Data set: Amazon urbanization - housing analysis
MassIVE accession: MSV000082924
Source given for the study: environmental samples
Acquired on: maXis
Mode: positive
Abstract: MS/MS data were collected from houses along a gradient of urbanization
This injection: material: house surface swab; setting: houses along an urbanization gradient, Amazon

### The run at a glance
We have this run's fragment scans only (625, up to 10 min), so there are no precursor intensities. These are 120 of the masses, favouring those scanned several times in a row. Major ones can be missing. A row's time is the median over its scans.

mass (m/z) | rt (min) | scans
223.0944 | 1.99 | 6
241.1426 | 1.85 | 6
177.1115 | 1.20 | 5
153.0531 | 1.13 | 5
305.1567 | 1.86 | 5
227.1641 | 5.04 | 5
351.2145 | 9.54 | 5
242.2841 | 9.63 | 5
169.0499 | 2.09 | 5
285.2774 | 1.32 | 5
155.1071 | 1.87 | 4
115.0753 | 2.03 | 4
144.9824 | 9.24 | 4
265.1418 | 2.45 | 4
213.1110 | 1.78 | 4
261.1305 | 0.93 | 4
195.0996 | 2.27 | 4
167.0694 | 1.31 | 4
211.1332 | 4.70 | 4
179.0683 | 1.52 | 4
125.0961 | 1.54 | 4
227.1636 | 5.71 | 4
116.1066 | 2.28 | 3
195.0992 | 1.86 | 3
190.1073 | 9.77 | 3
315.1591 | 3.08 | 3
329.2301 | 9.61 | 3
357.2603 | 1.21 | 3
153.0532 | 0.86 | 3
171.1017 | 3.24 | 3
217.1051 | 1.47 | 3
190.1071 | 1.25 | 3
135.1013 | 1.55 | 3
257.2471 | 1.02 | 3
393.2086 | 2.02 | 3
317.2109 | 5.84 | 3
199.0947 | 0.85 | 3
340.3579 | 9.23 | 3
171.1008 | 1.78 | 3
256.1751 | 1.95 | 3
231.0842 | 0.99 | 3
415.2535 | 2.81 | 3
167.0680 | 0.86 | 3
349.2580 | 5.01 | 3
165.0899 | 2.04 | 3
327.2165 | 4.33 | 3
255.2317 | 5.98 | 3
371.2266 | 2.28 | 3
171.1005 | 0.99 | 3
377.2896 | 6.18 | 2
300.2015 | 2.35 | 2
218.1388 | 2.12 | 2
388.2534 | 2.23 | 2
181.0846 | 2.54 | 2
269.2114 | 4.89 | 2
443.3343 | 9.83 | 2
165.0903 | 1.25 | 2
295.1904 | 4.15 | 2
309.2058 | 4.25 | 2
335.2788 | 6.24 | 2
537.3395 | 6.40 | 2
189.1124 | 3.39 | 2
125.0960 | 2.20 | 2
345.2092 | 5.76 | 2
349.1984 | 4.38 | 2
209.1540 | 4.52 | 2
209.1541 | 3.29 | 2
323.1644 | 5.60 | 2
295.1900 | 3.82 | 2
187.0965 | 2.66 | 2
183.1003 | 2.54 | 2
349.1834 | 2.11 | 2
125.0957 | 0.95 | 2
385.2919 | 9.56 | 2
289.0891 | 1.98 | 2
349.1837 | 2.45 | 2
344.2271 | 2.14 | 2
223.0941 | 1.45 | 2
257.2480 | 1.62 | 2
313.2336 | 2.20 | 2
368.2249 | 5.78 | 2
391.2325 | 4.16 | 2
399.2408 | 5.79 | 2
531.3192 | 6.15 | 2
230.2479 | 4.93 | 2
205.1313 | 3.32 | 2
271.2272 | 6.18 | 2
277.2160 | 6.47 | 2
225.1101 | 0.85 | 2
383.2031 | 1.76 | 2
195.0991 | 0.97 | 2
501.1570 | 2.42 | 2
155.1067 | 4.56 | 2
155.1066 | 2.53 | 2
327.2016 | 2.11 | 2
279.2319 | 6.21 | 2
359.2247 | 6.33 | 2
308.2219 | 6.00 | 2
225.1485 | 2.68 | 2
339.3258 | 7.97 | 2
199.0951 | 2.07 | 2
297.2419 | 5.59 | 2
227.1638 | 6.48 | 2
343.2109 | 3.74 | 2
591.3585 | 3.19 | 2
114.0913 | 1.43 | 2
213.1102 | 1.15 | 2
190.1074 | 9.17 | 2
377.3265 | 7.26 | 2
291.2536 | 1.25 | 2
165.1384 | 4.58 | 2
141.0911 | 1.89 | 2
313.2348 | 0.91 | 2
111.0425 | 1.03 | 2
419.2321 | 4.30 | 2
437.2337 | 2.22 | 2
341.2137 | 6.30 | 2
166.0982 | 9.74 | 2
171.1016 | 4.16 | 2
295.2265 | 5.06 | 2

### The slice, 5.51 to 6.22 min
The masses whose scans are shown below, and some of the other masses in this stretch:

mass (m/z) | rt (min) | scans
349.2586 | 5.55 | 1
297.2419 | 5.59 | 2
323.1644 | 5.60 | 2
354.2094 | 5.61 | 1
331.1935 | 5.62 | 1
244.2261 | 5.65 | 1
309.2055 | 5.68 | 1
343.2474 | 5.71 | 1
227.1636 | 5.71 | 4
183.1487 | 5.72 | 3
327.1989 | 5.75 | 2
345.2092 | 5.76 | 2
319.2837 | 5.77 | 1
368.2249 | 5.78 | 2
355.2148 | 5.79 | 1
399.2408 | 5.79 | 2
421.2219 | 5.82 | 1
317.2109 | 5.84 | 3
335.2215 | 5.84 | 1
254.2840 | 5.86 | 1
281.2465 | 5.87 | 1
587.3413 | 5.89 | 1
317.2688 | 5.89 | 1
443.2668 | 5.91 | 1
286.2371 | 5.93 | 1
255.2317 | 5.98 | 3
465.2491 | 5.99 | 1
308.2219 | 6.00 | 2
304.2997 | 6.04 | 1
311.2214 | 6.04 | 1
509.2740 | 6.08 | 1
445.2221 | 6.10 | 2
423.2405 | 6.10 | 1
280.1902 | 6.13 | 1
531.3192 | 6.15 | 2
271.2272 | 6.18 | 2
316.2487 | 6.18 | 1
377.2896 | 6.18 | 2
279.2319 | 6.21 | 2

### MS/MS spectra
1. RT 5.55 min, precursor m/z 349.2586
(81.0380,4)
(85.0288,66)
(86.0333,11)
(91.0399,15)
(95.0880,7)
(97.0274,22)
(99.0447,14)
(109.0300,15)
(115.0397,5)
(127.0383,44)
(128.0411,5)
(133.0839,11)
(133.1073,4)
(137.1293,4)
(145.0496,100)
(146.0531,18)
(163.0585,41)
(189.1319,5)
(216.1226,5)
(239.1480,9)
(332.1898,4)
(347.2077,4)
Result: Fragment formulas: 145.0496 C6H9O4+, 127.0383 C6H7O3+, 97.0274 C5H5O2+, 85.0288 C4H5O2+. [M+H]+ of C18H36O6; a weak lead is Lauryl glucoside, CCCCCCCCCCCCOC1OC(CO)C(O)C(O)C1O or something close to it. (p = 0.59) Class: Fatty Acyls.

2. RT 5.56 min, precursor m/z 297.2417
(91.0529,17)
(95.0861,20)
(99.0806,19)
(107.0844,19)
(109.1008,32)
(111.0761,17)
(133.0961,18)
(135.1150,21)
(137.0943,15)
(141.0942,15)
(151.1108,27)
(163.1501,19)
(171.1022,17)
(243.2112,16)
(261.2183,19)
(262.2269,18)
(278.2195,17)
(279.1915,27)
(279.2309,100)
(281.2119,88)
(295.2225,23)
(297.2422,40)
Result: Fragment formulas: 281.2119 C17H29O3+, 279.2309 C18H31O2+, 109.1008 C8H13+. Composition C18H33O3+; not identified further. (p = 0.99)

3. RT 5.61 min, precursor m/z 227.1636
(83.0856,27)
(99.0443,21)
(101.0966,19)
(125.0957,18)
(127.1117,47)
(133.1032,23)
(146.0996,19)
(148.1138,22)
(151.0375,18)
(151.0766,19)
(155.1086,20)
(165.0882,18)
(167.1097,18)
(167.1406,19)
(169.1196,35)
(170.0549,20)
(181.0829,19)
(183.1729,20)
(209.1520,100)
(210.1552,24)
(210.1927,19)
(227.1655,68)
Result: Precursor loses H2O to 209.1520, CO2 to 183.1729. Assigned product ions: 209.1520 C13H21O2+, 127.1117 C8H15O+, 83.0856 C6H11+. Tentative composition C13H23O3+. Much of the strong signal is not assigned to this ion.

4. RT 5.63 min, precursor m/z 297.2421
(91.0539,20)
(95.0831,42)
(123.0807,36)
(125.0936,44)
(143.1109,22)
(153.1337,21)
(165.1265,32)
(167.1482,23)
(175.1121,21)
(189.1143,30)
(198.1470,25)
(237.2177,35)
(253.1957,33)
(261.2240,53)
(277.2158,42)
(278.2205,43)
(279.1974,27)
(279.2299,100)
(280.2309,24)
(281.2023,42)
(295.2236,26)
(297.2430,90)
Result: Precursor loses H2O to 279.2299. Fragments: 279.2299 C18H31O2+, 165.1265 C11H17O+, 123.0807 C8H11O+. Tentative composition C18H33O3+. Much of the strong signal is not assigned to this ion.

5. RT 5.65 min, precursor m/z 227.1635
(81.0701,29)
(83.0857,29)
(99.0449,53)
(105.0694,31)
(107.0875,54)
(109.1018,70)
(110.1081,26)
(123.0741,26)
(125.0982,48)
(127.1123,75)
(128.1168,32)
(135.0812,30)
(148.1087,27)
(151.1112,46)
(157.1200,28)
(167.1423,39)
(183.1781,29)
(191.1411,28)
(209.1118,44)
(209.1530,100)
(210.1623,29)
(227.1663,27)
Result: Assigned product ions: 209.1530 C13H21O2+, 127.1123 C8H15O+, 109.1018 C8H13+. Composition C13H23O3+; not identified further. (p = 0.99)

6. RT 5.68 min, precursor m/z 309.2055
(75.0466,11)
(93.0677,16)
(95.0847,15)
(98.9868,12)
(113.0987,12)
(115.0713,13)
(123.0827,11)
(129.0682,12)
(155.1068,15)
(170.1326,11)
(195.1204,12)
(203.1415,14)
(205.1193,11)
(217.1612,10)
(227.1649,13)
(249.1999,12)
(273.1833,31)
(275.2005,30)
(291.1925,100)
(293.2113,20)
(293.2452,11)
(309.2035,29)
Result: Precursor loses H2O to 291.1925, 2 H2O to 273.1833. Tentative composition C18H29O4+. This scan alone may not settle the call.

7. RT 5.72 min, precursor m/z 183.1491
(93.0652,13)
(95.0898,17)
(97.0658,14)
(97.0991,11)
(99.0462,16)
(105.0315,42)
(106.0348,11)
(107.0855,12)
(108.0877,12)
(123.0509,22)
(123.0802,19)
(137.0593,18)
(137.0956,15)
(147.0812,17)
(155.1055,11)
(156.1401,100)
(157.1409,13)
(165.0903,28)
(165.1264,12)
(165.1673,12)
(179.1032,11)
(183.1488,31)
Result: Tentative composition C10H19N2O+. The call may need more than this one scan. Much of the strong signal is not assigned to this ion.

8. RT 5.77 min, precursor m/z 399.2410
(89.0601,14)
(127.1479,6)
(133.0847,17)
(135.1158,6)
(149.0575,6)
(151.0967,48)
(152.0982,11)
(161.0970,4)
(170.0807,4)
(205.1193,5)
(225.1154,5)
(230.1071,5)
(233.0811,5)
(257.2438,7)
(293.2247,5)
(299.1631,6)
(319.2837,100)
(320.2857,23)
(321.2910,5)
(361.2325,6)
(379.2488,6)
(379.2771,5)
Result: Precursor loses SO3 to 319.2837. Fragments: 319.2837 C18H39O4+, 151.0967 C6H15O4+, 133.0847 C6H13O3+, 89.0601 C4H9O2+. [M+H]+ of C18H38O7S; a weak lead is 2-[2-(2-dodecoxyethoxy)ethoxy]ethyl hydrogen sulfate, CCCCCCCCCCCCOCCOCCOCCOS(=O)(=O)O or something close to it. (p = 0.51) Class: Organic sulfuric acids and derivatives.

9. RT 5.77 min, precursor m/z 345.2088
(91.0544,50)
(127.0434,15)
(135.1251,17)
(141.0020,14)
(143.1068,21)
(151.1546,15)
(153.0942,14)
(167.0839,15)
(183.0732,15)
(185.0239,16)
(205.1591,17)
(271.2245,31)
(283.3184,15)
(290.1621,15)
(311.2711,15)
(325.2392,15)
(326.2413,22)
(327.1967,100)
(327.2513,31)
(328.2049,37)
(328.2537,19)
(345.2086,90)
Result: Precursor loses H2O to 327.1967. Assigned ions: 327.1967 C21H27O3+, 143.1068 C8H15O2+, 91.0544 C7H7+. Tentative composition C21H29O4+.

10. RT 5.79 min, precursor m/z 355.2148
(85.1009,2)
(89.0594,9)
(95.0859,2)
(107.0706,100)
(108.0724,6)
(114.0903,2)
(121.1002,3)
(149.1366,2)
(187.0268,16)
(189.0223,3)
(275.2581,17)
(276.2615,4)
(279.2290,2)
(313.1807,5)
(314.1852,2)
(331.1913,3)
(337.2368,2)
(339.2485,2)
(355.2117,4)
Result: Precursor loses SO3 to 275.2581. Fragments: 275.2581 C16H35O3+, 187.0268 C4H11O6S+, 107.0706 C4H11O3+, 89.0594 C4H9O2+. Likely 2-(2-dodecoxyethoxy)ethyl hydrogen sulfate, CCCCCCCCCCCCOCCOCCOS(=O)(=O)O or a close isomer (C16H34O6S, [M+H]+). (p = 0.73) Class: Organic sulfuric acids and derivatives.

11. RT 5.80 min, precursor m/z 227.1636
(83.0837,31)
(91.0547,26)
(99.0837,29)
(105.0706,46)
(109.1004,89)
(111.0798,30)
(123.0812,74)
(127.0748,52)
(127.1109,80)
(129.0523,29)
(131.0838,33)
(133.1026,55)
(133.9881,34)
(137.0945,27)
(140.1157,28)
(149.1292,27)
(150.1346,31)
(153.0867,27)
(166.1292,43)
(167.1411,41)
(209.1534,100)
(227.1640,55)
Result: Precursor loses H2O to 209.1534, C2H4O2 to 167.1411. Peaks explained: 209.1534 C13H21O2+, 127.1109 C8H15O+, 123.0812 C8H11O+, 109.1004 C8H13+. Composition C13H23O3+; not identified further.

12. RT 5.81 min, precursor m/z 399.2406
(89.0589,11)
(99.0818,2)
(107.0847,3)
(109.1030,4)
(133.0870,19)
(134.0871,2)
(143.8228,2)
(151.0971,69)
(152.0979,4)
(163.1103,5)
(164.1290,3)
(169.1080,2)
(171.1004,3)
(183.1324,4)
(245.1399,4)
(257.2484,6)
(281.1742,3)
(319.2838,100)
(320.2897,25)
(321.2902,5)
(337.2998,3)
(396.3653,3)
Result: Precursor loses SO3 to 319.2838. Assigned product ions: 319.2838 C18H39O4+, 151.0971 C6H15O4+, 133.0870 C6H13O3+. [M+H]+ of C18H38O7S; a weak lead is 2-[2-(2-dodecoxyethoxy)ethoxy]ethyl hydrogen sulfate, CCCCCCCCCCCCOCCOCCOCCOS(=O)(=O)O or something close to it. (p = 0.54) Class: Organic sulfuric acids and derivatives.

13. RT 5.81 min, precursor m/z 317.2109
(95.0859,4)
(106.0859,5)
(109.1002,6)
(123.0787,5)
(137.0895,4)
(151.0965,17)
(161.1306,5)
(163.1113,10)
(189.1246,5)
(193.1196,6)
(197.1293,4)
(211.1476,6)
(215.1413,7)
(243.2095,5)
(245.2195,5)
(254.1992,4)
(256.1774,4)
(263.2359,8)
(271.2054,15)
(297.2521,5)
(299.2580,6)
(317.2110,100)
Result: Precursor loses CH2O2 to 271.2054, C2H2O3 to 243.2095. Fragments: 271.2054 C19H27O+, 163.1113 C11H15O+. Tentative composition C20H29O3+.

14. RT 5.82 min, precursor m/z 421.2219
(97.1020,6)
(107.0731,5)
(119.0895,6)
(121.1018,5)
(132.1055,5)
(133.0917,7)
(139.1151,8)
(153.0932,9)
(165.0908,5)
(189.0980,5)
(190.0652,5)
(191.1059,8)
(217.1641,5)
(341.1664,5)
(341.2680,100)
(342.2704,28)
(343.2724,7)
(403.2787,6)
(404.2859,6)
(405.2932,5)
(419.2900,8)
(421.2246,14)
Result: Comes out with scan 8, and together they fit one molecule, C18H38O7S, as [M+H]+ there and [M+Na]+ here. [M+Na]+ of C18H38O7S; a weak lead is 2-[2-(2-dodecoxyethoxy)ethoxy]ethyl hydrogen sulfate, CCCCCCCCCCCCOCCOCCOCCOS(=O)(=O)O or something close to it. (p = 0.51) Class: Organic sulfuric acids and derivatives. This ion alone may not settle the call.

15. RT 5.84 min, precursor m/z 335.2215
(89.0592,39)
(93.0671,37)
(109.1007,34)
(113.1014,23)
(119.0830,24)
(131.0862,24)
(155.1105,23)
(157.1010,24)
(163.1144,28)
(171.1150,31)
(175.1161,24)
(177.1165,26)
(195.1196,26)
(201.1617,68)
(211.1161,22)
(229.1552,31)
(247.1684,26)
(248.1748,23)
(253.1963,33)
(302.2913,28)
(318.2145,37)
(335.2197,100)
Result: Assigned product ions: 253.1963 C19H25+, 247.1684 C16H23O2+, 109.1007 C8H13+. Composition C20H31O4+; not identified further. Much of the strong signal is not assigned to this ion.

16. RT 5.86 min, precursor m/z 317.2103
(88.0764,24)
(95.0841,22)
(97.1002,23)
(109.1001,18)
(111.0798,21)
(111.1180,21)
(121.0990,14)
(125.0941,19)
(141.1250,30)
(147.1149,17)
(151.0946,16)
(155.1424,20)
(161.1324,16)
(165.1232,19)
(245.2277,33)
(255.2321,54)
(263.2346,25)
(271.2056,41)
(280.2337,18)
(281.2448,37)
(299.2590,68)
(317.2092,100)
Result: Precursor loses CH2O2 to 271.2056. Tentative composition C20H29O3+. This scan alone may not settle the call.

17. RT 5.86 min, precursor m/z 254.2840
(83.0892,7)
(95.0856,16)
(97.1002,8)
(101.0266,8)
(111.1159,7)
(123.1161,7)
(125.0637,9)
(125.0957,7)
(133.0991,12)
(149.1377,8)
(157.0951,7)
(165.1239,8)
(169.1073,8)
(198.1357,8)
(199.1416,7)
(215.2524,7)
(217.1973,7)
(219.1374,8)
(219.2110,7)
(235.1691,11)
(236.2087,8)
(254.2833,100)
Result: Assigned product ions: 97.1002 C7H13+, 95.0856 C7H11+. Tentative composition C17H36N+.

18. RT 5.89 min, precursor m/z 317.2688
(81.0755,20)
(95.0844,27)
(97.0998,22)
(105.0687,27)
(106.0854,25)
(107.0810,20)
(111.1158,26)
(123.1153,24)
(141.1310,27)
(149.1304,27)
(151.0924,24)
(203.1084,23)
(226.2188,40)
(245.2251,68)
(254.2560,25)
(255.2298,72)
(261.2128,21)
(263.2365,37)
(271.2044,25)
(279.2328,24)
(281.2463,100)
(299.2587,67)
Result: Precursor loses H2O to 299.2587, 2 H2O to 281.2463, 3 H2O to 263.2365. Assigned ions: 299.2587 C18H35O3+, 281.2463 C18H33O2+, 255.2298 C16H31O2+, 245.2251 C18H29+. Tentative composition C18H37O4+.

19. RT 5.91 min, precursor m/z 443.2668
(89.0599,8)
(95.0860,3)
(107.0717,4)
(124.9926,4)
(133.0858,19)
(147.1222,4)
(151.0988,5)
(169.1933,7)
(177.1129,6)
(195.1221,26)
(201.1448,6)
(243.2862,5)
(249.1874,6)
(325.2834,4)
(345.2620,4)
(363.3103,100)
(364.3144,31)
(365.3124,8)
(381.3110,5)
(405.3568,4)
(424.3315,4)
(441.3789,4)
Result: Precursor loses SO3 to 363.3103. Fragments: 363.3103 C20H43O5+, 195.1221 C8H19O5+. Likely CCCCCCCCCCCCOCCOCCOCCOCCOS(=O)(=O)O or a close isomer (C20H42O8S, [M+H]+). (p = 0.71) Class: Organic sulfuric acids and derivatives.

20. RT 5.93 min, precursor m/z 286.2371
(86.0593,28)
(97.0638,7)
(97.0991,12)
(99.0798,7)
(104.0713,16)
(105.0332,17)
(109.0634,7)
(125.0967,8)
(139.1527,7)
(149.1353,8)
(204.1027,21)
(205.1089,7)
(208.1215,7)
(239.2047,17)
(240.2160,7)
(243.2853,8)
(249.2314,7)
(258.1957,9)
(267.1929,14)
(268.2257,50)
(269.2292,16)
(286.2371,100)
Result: Precursor loses H2O to 268.2257. Fragments: 268.2257 C16H30NO2+, 86.0593 C4H8NO+. Tentative composition C16H32NO3+.

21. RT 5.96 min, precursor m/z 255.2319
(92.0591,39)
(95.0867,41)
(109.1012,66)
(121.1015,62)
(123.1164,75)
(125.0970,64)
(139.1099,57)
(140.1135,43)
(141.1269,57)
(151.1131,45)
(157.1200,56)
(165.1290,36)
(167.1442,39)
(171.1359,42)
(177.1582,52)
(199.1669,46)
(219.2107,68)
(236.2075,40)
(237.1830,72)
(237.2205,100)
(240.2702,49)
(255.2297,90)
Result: Precursor loses H2O to 237.2205, 2 H2O to 219.2107. Assigned ions: 237.2205 C16H29O+, 219.2107 C16H27+, 125.0970 C8H13O+, 123.1164 C9H15+, 121.1015 C9H13+, 109.1012 C8H13+. Composition C16H31O2+; not identified further.

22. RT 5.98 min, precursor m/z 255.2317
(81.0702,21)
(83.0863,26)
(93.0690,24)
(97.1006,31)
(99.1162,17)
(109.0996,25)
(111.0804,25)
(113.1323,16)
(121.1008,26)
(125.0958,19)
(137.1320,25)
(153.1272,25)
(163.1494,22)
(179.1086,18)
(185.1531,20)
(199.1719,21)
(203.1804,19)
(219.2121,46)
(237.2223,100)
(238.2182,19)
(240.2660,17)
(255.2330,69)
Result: Assigned product ions: 237.2223 C16H29O+, 219.2121 C16H27+, 121.1008 C9H13+, 111.0804 C7H11O+, 97.1006 C7H13+, 83.0863 C6H11+. Likely the lipid FA 16:1 (C16H30O2, [M+H]+). (p = 0.80)

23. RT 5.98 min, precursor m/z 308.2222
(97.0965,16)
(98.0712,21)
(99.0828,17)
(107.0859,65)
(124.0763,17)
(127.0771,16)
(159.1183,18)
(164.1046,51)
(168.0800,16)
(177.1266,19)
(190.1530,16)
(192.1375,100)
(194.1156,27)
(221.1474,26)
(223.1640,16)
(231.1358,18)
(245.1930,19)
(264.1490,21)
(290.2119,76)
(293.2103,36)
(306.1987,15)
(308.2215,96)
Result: Precursor loses H2O to 290.2119. Assigned product ions: 290.2119 C18H28NO2+, 192.1375 C12H18NO+, 177.1266 C12H17O+, 107.0859 C8H11+. Tentative composition C18H30NO3+.

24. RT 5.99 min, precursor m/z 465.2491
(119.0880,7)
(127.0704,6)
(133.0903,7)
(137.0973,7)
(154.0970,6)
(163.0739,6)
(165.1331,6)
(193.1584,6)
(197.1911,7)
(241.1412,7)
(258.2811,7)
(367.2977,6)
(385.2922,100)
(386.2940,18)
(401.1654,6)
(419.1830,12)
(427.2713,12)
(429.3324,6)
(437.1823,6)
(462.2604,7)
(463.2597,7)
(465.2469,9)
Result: Elutes with scan 19, and together they fit one molecule, C20H42O8S, as [M+H]+ there and [M+Na]+ here. Precursor loses SO3 to 385.2922. [M+Na]+ of C20H42O8S; a weak lead is CCCCCCCCCCCCOCCOCCOCCOCCOS(=O)(=O)O or something close to it. (p = 0.68) Class: Organic sulfuric acids and derivatives. This ion alone may not settle the call.

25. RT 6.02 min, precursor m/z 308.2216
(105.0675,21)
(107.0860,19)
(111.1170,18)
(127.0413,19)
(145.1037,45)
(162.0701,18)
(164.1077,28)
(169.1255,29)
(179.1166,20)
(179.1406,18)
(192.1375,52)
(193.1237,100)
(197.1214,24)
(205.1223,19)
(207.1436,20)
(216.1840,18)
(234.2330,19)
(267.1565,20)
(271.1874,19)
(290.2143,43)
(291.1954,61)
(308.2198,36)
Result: Precursor loses NH3 to 291.1954. Assigned ions: 291.1954 C18H27O3+, 193.1237 C12H17O2+. Composition C18H30NO3+; not identified further.

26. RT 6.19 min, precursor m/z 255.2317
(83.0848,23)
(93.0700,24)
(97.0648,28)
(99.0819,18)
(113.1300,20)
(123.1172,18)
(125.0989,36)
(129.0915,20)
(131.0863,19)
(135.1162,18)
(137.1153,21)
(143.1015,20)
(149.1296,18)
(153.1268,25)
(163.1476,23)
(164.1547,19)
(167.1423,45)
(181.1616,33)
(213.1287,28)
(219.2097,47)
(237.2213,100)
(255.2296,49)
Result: Precursor loses H2O to 237.2213, 2 H2O to 219.2097. Peaks explained: 237.2213 C16H29O+, 219.2097 C16H27+, 167.1423 C11H19O+, 153.1268 C10H17O+, 97.0648 C6H9O+, 93.0700 C7H9+. Composition C16H31O2+; not identified further.

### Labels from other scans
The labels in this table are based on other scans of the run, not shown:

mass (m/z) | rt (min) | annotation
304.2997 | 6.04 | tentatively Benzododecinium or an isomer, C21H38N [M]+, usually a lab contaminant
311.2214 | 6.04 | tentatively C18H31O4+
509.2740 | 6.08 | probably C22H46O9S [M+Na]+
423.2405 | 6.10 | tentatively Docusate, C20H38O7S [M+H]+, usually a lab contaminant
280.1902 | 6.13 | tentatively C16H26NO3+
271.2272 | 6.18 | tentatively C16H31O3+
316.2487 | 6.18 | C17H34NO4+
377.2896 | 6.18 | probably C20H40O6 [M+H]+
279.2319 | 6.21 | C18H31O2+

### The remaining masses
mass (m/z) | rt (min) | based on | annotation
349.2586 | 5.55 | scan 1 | tentatively Lauryl glucoside or an isomer, C18H36O6 [M+H]+, usually a lab contaminant
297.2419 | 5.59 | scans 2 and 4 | C18H33O3+
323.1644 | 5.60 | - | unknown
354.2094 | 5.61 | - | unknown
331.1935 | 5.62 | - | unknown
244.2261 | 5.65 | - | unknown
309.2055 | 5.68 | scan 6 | tentatively C18H29O4+
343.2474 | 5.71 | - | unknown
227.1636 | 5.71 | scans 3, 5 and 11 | tentatively C13H23O3+ (the spectrum may be mixed)
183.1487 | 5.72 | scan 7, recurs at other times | tentatively C10H19N2O+ (the spectrum may be mixed) (perhaps background, or a peak's tail)
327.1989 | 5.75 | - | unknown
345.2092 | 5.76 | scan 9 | tentatively C21H29O4+
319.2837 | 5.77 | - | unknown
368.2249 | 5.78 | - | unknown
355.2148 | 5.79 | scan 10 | likely 2-(2-dodecoxyethoxy)ethyl hydrogen sulfate or an isomer, C16H34O6S [M+H]+, usually a lab contaminant
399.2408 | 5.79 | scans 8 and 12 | tentatively 2-[2-(2-dodecoxyethoxy)ethoxy]ethyl hydrogen sulfate or an isomer, C18H38O7S [M+H]+, usually a lab contaminant
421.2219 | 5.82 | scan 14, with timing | probably [M+Na]+ of the molecule that gives 399.2408 (C18H38O7S), usually a lab contaminant
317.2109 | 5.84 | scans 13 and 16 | tentatively C20H29O3+
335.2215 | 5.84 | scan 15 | probably C20H31O4+ (the spectrum may be mixed)
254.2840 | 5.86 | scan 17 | tentatively C17H36N+
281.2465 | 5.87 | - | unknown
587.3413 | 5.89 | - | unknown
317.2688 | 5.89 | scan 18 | tentatively C18H37O4+
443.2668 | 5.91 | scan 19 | likely CCCCCCCCCCCCOCCOCCOCCOCCOS(=O)(=O)O or an isomer, C20H42O8S [M+H]+, usually a lab contaminant
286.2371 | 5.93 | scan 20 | tentatively C16H32NO3+
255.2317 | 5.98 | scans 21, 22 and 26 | likely FA 16:1, C16H30O2 [M+H]+
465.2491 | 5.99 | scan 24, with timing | probably [M+Na]+ of the molecule that gives 443.2668 (likely CCCCCCCCCCCCOCCOCCOCCOCCOS(=O)(=O)O or an isomer), usually a lab contaminant
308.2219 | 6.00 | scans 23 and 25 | tentatively C18H30NO3+
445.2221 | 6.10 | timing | probably [M+Na]+ of the molecule that gives 423.2405 (tentatively Docusate), usually a lab contaminant
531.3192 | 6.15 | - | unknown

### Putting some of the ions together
- At 5.79 min, 2 masses probably come from one molecule, tentatively 2-[2-(2-dodecoxyethoxy)ethoxy]ethyl hydrogen sulfate or an isomer (C18H38O7S), usually a lab contaminant: 399.2408 [M+H]+ and 421.2219 [M+Na]+.
- At 5.91 min, 2 masses probably come from one molecule, likely CCCCCCCCCCCCOCCOCCOCCOCCOS(=O)(=O)O or an isomer (C20H42O8S), usually a lab contaminant: 443.2668 [M+H]+ and 465.2491 [M+Na]+.
- At 6.10 min, 2 masses probably come from one molecule, tentatively Docusate (C20H38O7S), usually a lab contaminant: 423.2405 [M+H]+ and 445.2221 [M+Na]+.